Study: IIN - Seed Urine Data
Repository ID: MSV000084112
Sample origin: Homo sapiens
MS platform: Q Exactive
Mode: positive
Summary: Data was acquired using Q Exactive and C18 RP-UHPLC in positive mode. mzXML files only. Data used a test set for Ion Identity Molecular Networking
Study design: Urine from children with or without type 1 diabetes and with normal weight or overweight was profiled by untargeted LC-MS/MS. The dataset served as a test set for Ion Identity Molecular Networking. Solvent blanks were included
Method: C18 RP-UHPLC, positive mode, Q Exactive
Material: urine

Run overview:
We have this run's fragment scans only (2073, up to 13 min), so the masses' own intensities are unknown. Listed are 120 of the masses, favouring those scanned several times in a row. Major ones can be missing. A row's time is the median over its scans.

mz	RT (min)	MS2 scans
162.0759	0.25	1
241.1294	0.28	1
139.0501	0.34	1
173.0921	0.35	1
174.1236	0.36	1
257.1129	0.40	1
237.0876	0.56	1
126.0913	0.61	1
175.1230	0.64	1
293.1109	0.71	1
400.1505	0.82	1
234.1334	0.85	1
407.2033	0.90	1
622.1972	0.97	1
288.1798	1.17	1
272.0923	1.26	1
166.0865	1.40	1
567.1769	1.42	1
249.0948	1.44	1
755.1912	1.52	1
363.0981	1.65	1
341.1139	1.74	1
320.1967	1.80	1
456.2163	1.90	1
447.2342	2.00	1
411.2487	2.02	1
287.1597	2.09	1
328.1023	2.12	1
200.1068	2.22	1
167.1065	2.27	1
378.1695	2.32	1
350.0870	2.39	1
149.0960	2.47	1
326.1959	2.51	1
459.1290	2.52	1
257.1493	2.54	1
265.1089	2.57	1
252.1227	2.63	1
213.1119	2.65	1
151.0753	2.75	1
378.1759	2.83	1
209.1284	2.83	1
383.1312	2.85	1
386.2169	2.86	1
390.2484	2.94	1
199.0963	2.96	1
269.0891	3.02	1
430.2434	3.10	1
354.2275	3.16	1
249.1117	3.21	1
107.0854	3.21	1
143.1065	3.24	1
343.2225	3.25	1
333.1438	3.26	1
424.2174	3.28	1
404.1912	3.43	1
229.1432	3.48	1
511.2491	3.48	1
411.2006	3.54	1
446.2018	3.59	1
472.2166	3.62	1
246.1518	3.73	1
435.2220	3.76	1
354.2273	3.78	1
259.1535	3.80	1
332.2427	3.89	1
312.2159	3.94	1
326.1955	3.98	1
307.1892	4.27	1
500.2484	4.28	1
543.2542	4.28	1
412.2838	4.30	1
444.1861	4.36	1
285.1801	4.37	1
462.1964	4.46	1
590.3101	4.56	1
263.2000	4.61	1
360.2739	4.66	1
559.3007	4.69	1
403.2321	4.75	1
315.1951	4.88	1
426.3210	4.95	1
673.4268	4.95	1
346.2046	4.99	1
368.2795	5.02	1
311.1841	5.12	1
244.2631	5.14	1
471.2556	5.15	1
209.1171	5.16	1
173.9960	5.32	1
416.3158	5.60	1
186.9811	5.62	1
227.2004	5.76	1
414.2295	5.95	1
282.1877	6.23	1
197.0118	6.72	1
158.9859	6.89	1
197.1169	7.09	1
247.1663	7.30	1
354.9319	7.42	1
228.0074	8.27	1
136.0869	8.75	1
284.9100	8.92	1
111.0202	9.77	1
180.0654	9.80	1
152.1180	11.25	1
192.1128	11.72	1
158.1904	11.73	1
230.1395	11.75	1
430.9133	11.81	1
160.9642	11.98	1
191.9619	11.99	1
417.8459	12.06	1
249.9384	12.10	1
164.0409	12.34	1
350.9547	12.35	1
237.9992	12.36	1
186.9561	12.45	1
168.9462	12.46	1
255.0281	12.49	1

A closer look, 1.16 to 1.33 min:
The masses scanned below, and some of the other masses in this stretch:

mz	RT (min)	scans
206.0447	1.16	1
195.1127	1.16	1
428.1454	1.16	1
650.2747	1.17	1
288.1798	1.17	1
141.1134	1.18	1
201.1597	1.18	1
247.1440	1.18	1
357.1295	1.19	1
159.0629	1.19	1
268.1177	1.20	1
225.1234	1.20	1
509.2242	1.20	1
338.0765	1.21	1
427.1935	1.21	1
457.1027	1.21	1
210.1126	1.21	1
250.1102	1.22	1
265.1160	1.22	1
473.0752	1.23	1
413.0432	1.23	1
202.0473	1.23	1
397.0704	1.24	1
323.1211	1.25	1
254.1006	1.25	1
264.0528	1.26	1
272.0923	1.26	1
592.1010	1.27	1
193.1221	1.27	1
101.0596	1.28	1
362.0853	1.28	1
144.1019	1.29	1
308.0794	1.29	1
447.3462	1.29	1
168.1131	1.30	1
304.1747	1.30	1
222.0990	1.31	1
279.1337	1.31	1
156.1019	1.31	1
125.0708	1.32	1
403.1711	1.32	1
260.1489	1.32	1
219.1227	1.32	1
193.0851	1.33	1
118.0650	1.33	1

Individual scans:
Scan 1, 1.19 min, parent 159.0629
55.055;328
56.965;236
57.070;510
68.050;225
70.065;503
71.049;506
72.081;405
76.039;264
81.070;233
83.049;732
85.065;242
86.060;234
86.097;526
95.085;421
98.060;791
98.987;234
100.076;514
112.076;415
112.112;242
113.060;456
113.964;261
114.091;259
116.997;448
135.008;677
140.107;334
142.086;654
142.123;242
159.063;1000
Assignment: Small ions: 86.060 C4H8NO+, 68.050 C4H6N+, 57.070 C4H9+.

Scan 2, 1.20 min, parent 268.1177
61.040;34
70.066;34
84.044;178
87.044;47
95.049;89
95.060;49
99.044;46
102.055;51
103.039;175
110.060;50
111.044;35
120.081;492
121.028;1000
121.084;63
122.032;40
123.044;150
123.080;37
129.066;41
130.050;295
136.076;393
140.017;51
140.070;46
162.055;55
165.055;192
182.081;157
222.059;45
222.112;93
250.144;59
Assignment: Tentatively O=C(CCCO)NC(Cc1ccc(O)cc1)C(=O)O or a related isomer (C13H17NO5, [M+H]+). Class: Carboxylic acids and derivatives.
Peak assignments:
  84.044 C4H6NO+
  87.044 C4H7O2+
  95.049 C6H7O+
  99.044 C5H7O2+
  102.055 C4H8NO2+
  103.039 C4H7O3+
  110.060 C6H8NO+
  120.081 C8H10N+
  121.028 C7H5O2+
  123.044 C7H7O2+
  130.050 C5H8NO3+
  136.076 C8H10NO+
  140.070 C7H10NO2+
  162.055 C9H8NO2+
  165.055 C9H9O3+
  182.081 C9H12NO3+ (loss of C4H6O2)
  222.112 C12H16NO3+ (loss of CH2O2)

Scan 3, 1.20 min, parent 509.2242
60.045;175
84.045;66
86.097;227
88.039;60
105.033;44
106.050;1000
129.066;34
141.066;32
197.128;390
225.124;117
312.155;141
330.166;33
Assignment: Small ions: 106.050 C3H8NO3+, 88.039 C3H6NO2+, 86.097 C5H12N+, 84.045 C4H6NO+, 60.045 C2H6NO+. Tentative formulas, best first: C23H33N4O9+, score 0.13.

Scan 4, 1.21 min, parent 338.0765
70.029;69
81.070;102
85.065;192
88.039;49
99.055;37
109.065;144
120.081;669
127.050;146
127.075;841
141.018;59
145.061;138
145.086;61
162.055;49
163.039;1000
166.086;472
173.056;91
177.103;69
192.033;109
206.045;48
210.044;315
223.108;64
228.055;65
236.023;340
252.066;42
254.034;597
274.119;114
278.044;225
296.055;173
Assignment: Small ions: 173.056 C6H9N2O4+, 145.086 C7H13O3+, 145.061 C5H9N2O3+, 141.018 C6H5O4+, 127.075 C7H11O2+, 127.050 C5H7N2O2+, 120.081 C8H10N+, 109.065 C7H9O+, 85.065 C5H9O+, 81.070 C6H9+, 70.029 C3H4NO+.

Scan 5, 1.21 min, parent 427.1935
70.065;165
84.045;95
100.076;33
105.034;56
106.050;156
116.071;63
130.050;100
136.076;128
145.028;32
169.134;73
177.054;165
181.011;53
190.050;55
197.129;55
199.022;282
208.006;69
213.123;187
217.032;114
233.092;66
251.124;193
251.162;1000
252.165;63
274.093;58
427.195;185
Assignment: Mass differences fit C6H8O6 to 251.162. Small ions: 169.134 C9H17N2O+, 136.076 C8H10NO+, 130.050 C5H8NO3+, 116.071 C5H10NO2+, 106.050 C3H8NO3+, 84.045 C4H6NO+, 70.065 C4H8N+. Tentative formulas, best first: C17H27N6O7+, score 0.23.

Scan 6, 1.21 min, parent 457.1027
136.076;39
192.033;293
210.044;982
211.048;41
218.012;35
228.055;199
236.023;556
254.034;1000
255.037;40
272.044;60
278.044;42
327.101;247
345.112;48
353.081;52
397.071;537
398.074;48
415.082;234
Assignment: Tentative formulas, best first: C17H21N4O9S+, score 0.10.

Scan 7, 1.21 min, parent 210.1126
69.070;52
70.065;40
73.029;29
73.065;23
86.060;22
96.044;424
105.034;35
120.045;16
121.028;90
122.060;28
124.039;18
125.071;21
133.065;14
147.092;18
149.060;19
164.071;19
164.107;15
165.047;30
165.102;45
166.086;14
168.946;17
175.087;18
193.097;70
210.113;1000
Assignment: Likely formula C11H15NO3 ([M+H]+, ion C11H16NO3+). A better scan would help confirm this.
Peak assignments:
  69.070 C5H9+
  70.065 C4H8N+
  73.029 C3H5O2+
  73.065 C4H9O+
  86.060 C4H8NO+
  96.044 C5H6NO+
  105.034 C7H5O+
  121.028 C7H5O2+ (loss of C4H11NO)
  122.060 C7H8NO+ (loss of C4H8O2)
  124.039 C6H6NO2+ (loss of C5H10O)
  149.060 C9H9O2+ (loss of C2H7NO)
  164.071 C9H10NO2+ (loss of C2H6O)
  210.113 C11H16NO3+ (precursor)

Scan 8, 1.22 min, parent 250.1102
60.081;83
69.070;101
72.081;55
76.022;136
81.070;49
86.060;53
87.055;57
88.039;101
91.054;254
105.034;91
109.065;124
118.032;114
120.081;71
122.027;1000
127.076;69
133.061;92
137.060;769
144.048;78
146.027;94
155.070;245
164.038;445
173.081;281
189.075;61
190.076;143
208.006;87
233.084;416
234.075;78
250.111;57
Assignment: Tentative composition C10H20NO4S+. A better scan would help confirm this.
Peak assignments:
  60.081 C3H10N+
  69.070 C5H9+
  72.081 C4H10N+
  76.022 C2H6NS+
  81.070 C6H9+
  86.060 C4H8NO+
  88.039 C3H6NO2+
  91.054 C7H7+
  105.034 C7H5O+
  109.065 C7H9O+
  118.032 C4H8NOS+
  120.081 C8H10N+
  122.027 C3H8NO2S+
  127.076 C7H11O2+
  137.060 C8H9O2+
  144.048 C6H10NOS+
  146.027 C5H8NO2S+
  155.070 C8H11O3+
  164.038 C5H10NO3S+ (loss of C5H10O)
  173.081 C8H13O4+ (loss of C2H7NS)
  233.084 C10H17O4S+ (loss of NH3)
  250.111 C10H20NO4S+ (precursor)

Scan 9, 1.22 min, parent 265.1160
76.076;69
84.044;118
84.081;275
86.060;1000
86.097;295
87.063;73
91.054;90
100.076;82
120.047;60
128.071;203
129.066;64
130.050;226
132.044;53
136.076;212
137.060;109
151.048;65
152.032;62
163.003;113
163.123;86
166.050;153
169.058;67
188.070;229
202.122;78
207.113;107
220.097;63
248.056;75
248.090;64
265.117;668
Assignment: Likely formula C11H18N2O4 ([M+Na]+, ion C11H18N2NaO4+). A better scan would help confirm this.
Peak assignments:
  76.076 C3H10NO+
  84.044 C4H6NO+
  84.081 C5H10N+
  86.060 C4H8NO+
  86.097 C5H12N+
  91.054 C7H7+
  100.076 C5H10NO+
  128.071 C6H10NO2+
  129.066 C5H9N2O2+
  130.050 C5H8NO3+
  132.044 C8H6NO+
  136.076 C8H10NO+
  137.060 C8H9O2+
  151.048 C5H8N2NaO2+
  152.032 C5H7NNaO3+
  163.123 C10H15N2+
  166.050 C8H8NO3+
  169.058 C5H10N2NaO3+ (loss of C6H8O)
  188.070 C11H10NO2+
  207.113 C11H15N2O2+
  248.090 C11H15NNaO4+ (loss of NH3)
  265.117 C11H18N2NaO4+ (precursor)

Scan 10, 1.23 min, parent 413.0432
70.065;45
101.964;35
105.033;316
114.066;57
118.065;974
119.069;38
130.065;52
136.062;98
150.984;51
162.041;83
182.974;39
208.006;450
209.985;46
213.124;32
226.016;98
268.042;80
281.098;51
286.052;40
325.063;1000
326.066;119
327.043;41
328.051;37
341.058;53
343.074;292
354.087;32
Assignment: Likely iron adduct ion: FeC18H17N2O6+.

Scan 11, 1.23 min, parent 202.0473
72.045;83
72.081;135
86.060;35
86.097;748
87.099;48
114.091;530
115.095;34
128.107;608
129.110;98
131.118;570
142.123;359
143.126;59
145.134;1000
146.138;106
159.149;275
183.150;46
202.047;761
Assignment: Tentative composition C9H9NNaO3+. This ion alone may not settle the call. Much of the strong signal is not assigned to this ion.

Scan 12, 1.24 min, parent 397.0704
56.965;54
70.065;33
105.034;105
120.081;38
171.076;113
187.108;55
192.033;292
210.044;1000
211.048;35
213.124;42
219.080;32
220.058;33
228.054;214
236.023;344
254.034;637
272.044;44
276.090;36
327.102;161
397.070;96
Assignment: Small ions: 171.076 C7H11N2O3+. Tentative formulas, best first: C16H17N2O8S+, score 0.28.

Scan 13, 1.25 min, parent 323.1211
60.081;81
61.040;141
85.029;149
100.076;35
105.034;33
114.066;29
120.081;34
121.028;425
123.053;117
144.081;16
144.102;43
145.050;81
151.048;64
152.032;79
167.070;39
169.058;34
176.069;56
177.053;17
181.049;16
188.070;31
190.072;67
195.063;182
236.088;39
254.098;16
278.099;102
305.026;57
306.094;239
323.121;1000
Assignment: Likely formula C13H20N2O6 ([M+Na]+, ion C13H20N2NaO6+). Class: Carboxylic acids and derivatives. A better scan would help confirm this.
Peak assignments:
  60.081 C3H10N+
  85.029 C4H5O2+
  100.076 C5H10NO+
  105.034 C7H5O+
  120.081 C8H10N+
  121.028 C7H5O2+
  123.053 C4H8N2NaO+
  144.102 C7H14NO2+
  145.050 C6H9O4+
  151.048 C5H8N2NaO2+
  152.032 C5H7NNaO3+
  167.070 C9H11O3+
  169.058 C5H10N2NaO3+
  176.069 C8H11NNaO2+
  188.070 C11H10NO2+
  190.072 C8H11N2NaO2+•
  195.063 C8H12NaO4+
  236.088 C10H15NNaO4+ (loss of C3H5NO2)
  278.099 C12H17NNaO5+ (loss of CH3NO)
  306.094 C13H17NNaO6+ (loss of NH3)
  323.121 C13H20N2NaO6+ (precursor)

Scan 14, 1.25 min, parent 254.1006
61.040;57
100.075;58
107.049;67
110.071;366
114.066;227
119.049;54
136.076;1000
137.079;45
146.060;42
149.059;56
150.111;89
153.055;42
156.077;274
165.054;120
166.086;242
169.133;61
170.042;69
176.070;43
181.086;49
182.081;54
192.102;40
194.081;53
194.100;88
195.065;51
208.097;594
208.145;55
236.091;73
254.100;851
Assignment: Tentative composition C10H17NNaO5+. This ion alone may not settle the call.

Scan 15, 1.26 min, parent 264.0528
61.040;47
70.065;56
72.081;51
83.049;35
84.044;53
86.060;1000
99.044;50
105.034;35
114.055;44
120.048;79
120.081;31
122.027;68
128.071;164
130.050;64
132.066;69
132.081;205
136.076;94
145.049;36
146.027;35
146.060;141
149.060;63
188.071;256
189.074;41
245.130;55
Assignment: Tentative composition C9H14NO6S+. This ion alone may not settle the call.
Peak assignments:
  99.044 C5H7O2+

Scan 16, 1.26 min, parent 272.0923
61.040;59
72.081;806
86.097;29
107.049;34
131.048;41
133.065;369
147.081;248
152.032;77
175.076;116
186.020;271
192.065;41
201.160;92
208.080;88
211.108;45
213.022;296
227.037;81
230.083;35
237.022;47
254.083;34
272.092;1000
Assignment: Likely formula C10H19NO4S ([M+Na]+, ion C10H19NNaO4S+). Class: Carboxylic acids and derivatives. A better scan would help confirm this.
Peak assignments:
  72.081 C4H10N+
  107.049 C7H7O+
  131.048 C9H7O+
  133.065 C9H9O+
  147.081 C10H11O+
  152.032 C5H7NNaO3+
  186.020 C5H9NNaO3S+ (loss of C5H10O)
  230.083 C8H17NNaO3S+ (loss of C2H2O)
  254.083 C10H17NNaO3S+ (loss of H2O)
  272.092 C10H19NNaO4S+ (precursor)
Ranked candidates for C10H19NO4S [M+Na]+:
  0.28 N-acetylfelinine*, CC(=O)NC(CSC(C)(C)CCO)C(=O)O
  0.03 CCCCC(O)SCC(NC(C)=O)C(=O)O (in silico)
  0.69 not listed

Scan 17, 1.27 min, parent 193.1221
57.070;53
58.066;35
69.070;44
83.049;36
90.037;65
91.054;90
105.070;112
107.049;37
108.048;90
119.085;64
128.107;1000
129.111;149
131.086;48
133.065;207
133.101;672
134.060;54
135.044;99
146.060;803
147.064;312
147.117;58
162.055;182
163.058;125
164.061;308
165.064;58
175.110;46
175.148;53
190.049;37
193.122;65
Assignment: Likely formula C12H16O2 ([M+H]+, ion C12H17O2+). Much of the strong signal is not assigned to this ion.

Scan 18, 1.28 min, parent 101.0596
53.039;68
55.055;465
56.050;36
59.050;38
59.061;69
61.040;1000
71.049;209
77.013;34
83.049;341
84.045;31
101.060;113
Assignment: Likely formula C5H8O2 ([M+H]+, ion C5H9O2+).
Peak assignments:
  53.039 C4H5+ (loss of CH4O2)
  55.055 C4H7+ (loss of CH2O2)
  71.049 C4H7O+ (loss of CH2O)
  83.049 C5H7O+ (loss of H2O)
  101.060 C5H9O2+ (precursor)
Ranked candidates for C5H8O2 [M+H]+:
  0.12 Glutaraldehyde, O=CCCCC=O
  0.06 2(3H)-Furanone, dihydro-3-methyl-, (R)-, CC1CCOC1=O
  0.05 Tiglic acid, CC=C(C)C(=O)O
  0.04 4-Oxopentanal, CC(=O)CCC=O
  0.03 4-hydroxy-2-methylbut-2-enal, CC(C=O)=CCO
  0.70 not listed

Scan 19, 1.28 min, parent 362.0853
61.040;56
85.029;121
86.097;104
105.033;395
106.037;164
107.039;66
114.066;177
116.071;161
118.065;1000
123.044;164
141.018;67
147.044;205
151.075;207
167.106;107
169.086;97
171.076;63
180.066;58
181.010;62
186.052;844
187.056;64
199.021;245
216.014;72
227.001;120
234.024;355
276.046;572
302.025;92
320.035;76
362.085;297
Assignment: Likely formula C15H17NO8 ([M+Na]+, ion C15H17NNaO8+).
Peak assignments:
  85.029 C4H5O2+
  86.097 C5H12N+
  105.033 C7H5O+
  116.071 C5H10NO2+
  118.065 C8H8N+
  123.044 C7H7O2+
  141.018 C6H5O4+
  147.044 C9H7O2+
  151.075 C9H11O2+
  167.106 C10H15O2+
  169.086 C9H13O3+
  180.066 C9H10NO3+
  181.010 C6H6NaO5+
  186.052 C9H9NNaO2+
  199.021 C6H8NaO6+
  216.014 C7H6NO7+
  234.024 C7H8NO8+
  362.085 C15H17NNaO8+ (precursor)

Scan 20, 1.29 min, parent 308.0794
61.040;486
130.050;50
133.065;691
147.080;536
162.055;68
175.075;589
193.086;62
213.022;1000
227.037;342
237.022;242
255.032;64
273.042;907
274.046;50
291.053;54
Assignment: Mass differences fit H2O + NH3 to 273.042. Tentative formulas, best first: C14H15ClN3O3+, score 0.60; C13H15N3O4P+, score 0.12. Top candidate: [M+H]+ of C14H14ClN3O3. Under C14H15ClN3O3+: assigned product ions: 291.053 C14H12ClN2O3+, 273.042 C14H10ClN2O2+, 255.032 C14H8ClN2O+, 227.037 C13H8ClN2+, 213.022 C12H6ClN2+, 193.086 C11H13O3+, 175.075 C11H11O2+, 162.055 C9H8NO2+, 147.080 C10H11O+, 133.065 C9H9O+, 130.050 C5H8NO3+.

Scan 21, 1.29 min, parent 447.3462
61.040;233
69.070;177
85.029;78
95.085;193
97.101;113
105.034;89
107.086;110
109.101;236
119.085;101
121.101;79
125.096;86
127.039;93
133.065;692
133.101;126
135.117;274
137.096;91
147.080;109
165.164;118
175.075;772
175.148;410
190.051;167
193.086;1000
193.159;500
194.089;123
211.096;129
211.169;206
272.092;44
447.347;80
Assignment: Tentative composition C28H47O4+. A better scan would help confirm this.
Peak assignments:
  69.070 C5H9+
  85.029 C4H5O2+
  95.085 C7H11+
  97.101 C7H13+
  105.034 C7H5O+
  107.086 C8H11+
  109.101 C8H13+
  119.085 C9H11+
  121.101 C9H13+
  125.096 C8H13O+
  127.039 C6H7O3+
  133.065 C9H9O+
  133.101 C10H13+
  135.117 C10H15+
  137.096 C9H13O+
  147.080 C10H11O+
  165.164 C12H21+
  175.075 C11H11O2+
  175.148 C13H19+
  193.086 C11H13O3+
  193.159 C13H21O+
  211.096 C11H15O4+
  211.169 C13H23O2+
  447.347 C28H47O4+ (precursor)

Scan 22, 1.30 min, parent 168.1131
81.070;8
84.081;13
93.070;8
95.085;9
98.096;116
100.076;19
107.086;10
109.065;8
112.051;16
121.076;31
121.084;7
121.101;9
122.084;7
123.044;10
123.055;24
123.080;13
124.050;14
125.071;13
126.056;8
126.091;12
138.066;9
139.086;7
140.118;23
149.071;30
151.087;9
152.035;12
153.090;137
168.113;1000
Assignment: Likely formula C8H13N3O ([M+H]+, ion C8H14N3O+).
Peak assignments:
  81.070 C6H9+ (loss of C2H5N3O)
  84.081 C5H10N+ (loss of C3H4N2O)
  93.070 C7H9+ (loss of CH5N3O)
  95.085 C7H11+ (loss of CH3N3O)
  98.096 C6H12N+ (loss of C2H2N2O)
  100.076 C5H10NO+ (loss of C3H4N2)
  109.065 C7H9O+ (loss of CH5N3)
  112.051 C4H6N3O+ (loss of C4H8)
  121.076 C7H9N2+ (loss of CH5NO)
  123.055 C6H7N2O+ (loss of C2H7N)
  124.050 C5H6N3O+ (loss of C3H8)
  125.071 C6H9N2O+ (loss of C2H5N)
  126.091 C7H12NO+ (loss of CH2N2)
  138.066 C6H8N3O+ (loss of C2H6)
  139.086 C7H11N2O+ (loss of CH3N)
  140.118 C7H14N3+ (loss of CO)
  151.087 C8H11N2O+ (loss of NH3)
  153.090 C7H11N3O+•
  168.113 C8H14N3O+ (precursor)

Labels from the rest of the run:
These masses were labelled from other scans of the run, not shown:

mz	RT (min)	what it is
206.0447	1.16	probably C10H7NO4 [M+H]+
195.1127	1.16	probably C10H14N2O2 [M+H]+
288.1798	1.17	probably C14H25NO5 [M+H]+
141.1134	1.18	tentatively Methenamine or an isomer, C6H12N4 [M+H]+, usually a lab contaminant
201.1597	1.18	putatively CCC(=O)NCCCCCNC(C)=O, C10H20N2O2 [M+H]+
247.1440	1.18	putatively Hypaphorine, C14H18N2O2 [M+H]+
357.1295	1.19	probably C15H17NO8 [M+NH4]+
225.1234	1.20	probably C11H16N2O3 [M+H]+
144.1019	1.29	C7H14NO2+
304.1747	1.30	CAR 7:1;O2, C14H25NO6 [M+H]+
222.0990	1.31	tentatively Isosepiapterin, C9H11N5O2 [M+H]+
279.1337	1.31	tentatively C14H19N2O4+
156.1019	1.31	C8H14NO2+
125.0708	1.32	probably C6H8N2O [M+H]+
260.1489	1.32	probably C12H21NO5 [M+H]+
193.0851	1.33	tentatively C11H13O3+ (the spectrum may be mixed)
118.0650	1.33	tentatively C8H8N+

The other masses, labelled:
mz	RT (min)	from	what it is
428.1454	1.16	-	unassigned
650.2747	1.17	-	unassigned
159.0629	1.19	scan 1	unassigned
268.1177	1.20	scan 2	tentatively O=C(CCCO)NC(Cc1ccc(O)cc1)C(=O)O or an isomer, C13H17NO5 [M+H]+
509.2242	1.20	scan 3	unassigned
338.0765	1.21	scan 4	unassigned
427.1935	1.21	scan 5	unassigned
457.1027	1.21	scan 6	unassigned
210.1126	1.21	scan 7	probably C11H15NO3 [M+H]+
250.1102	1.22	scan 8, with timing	probably [M+H]+ of the molecule that gives 272.0923 (C10H19NO4S)
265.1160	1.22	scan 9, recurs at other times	probably C11H18N2O4 [M+Na]+ (perhaps background, or a peak's tail)
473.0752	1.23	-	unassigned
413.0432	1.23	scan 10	probably an iron adduct ion
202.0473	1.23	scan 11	tentatively C9H9NNaO3+ (the spectrum may be mixed)
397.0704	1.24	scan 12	unassigned
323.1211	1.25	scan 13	probably C13H20N2O6 [M+Na]+
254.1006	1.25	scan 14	tentatively C10H17NNaO5+
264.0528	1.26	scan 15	tentatively C9H14NO6S+
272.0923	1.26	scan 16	probably C10H19NO4S [M+Na]+
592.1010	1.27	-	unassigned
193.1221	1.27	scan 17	probably C12H16O2 [M+H]+ (the spectrum may be mixed)
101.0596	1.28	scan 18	probably C5H8O2 [M+H]+
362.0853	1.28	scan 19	probably C15H17NO8 [M+Na]+
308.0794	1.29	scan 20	unassigned
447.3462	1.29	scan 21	tentatively C28H47O4+
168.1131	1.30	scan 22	probably C8H13N3O [M+H]+
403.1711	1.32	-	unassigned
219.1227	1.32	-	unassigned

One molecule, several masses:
- At 1.26 min, 2 masses probably come from one molecule, C10H19NO4S: 272.0923 [M+Na]+ and 250.1102 [M+H]+.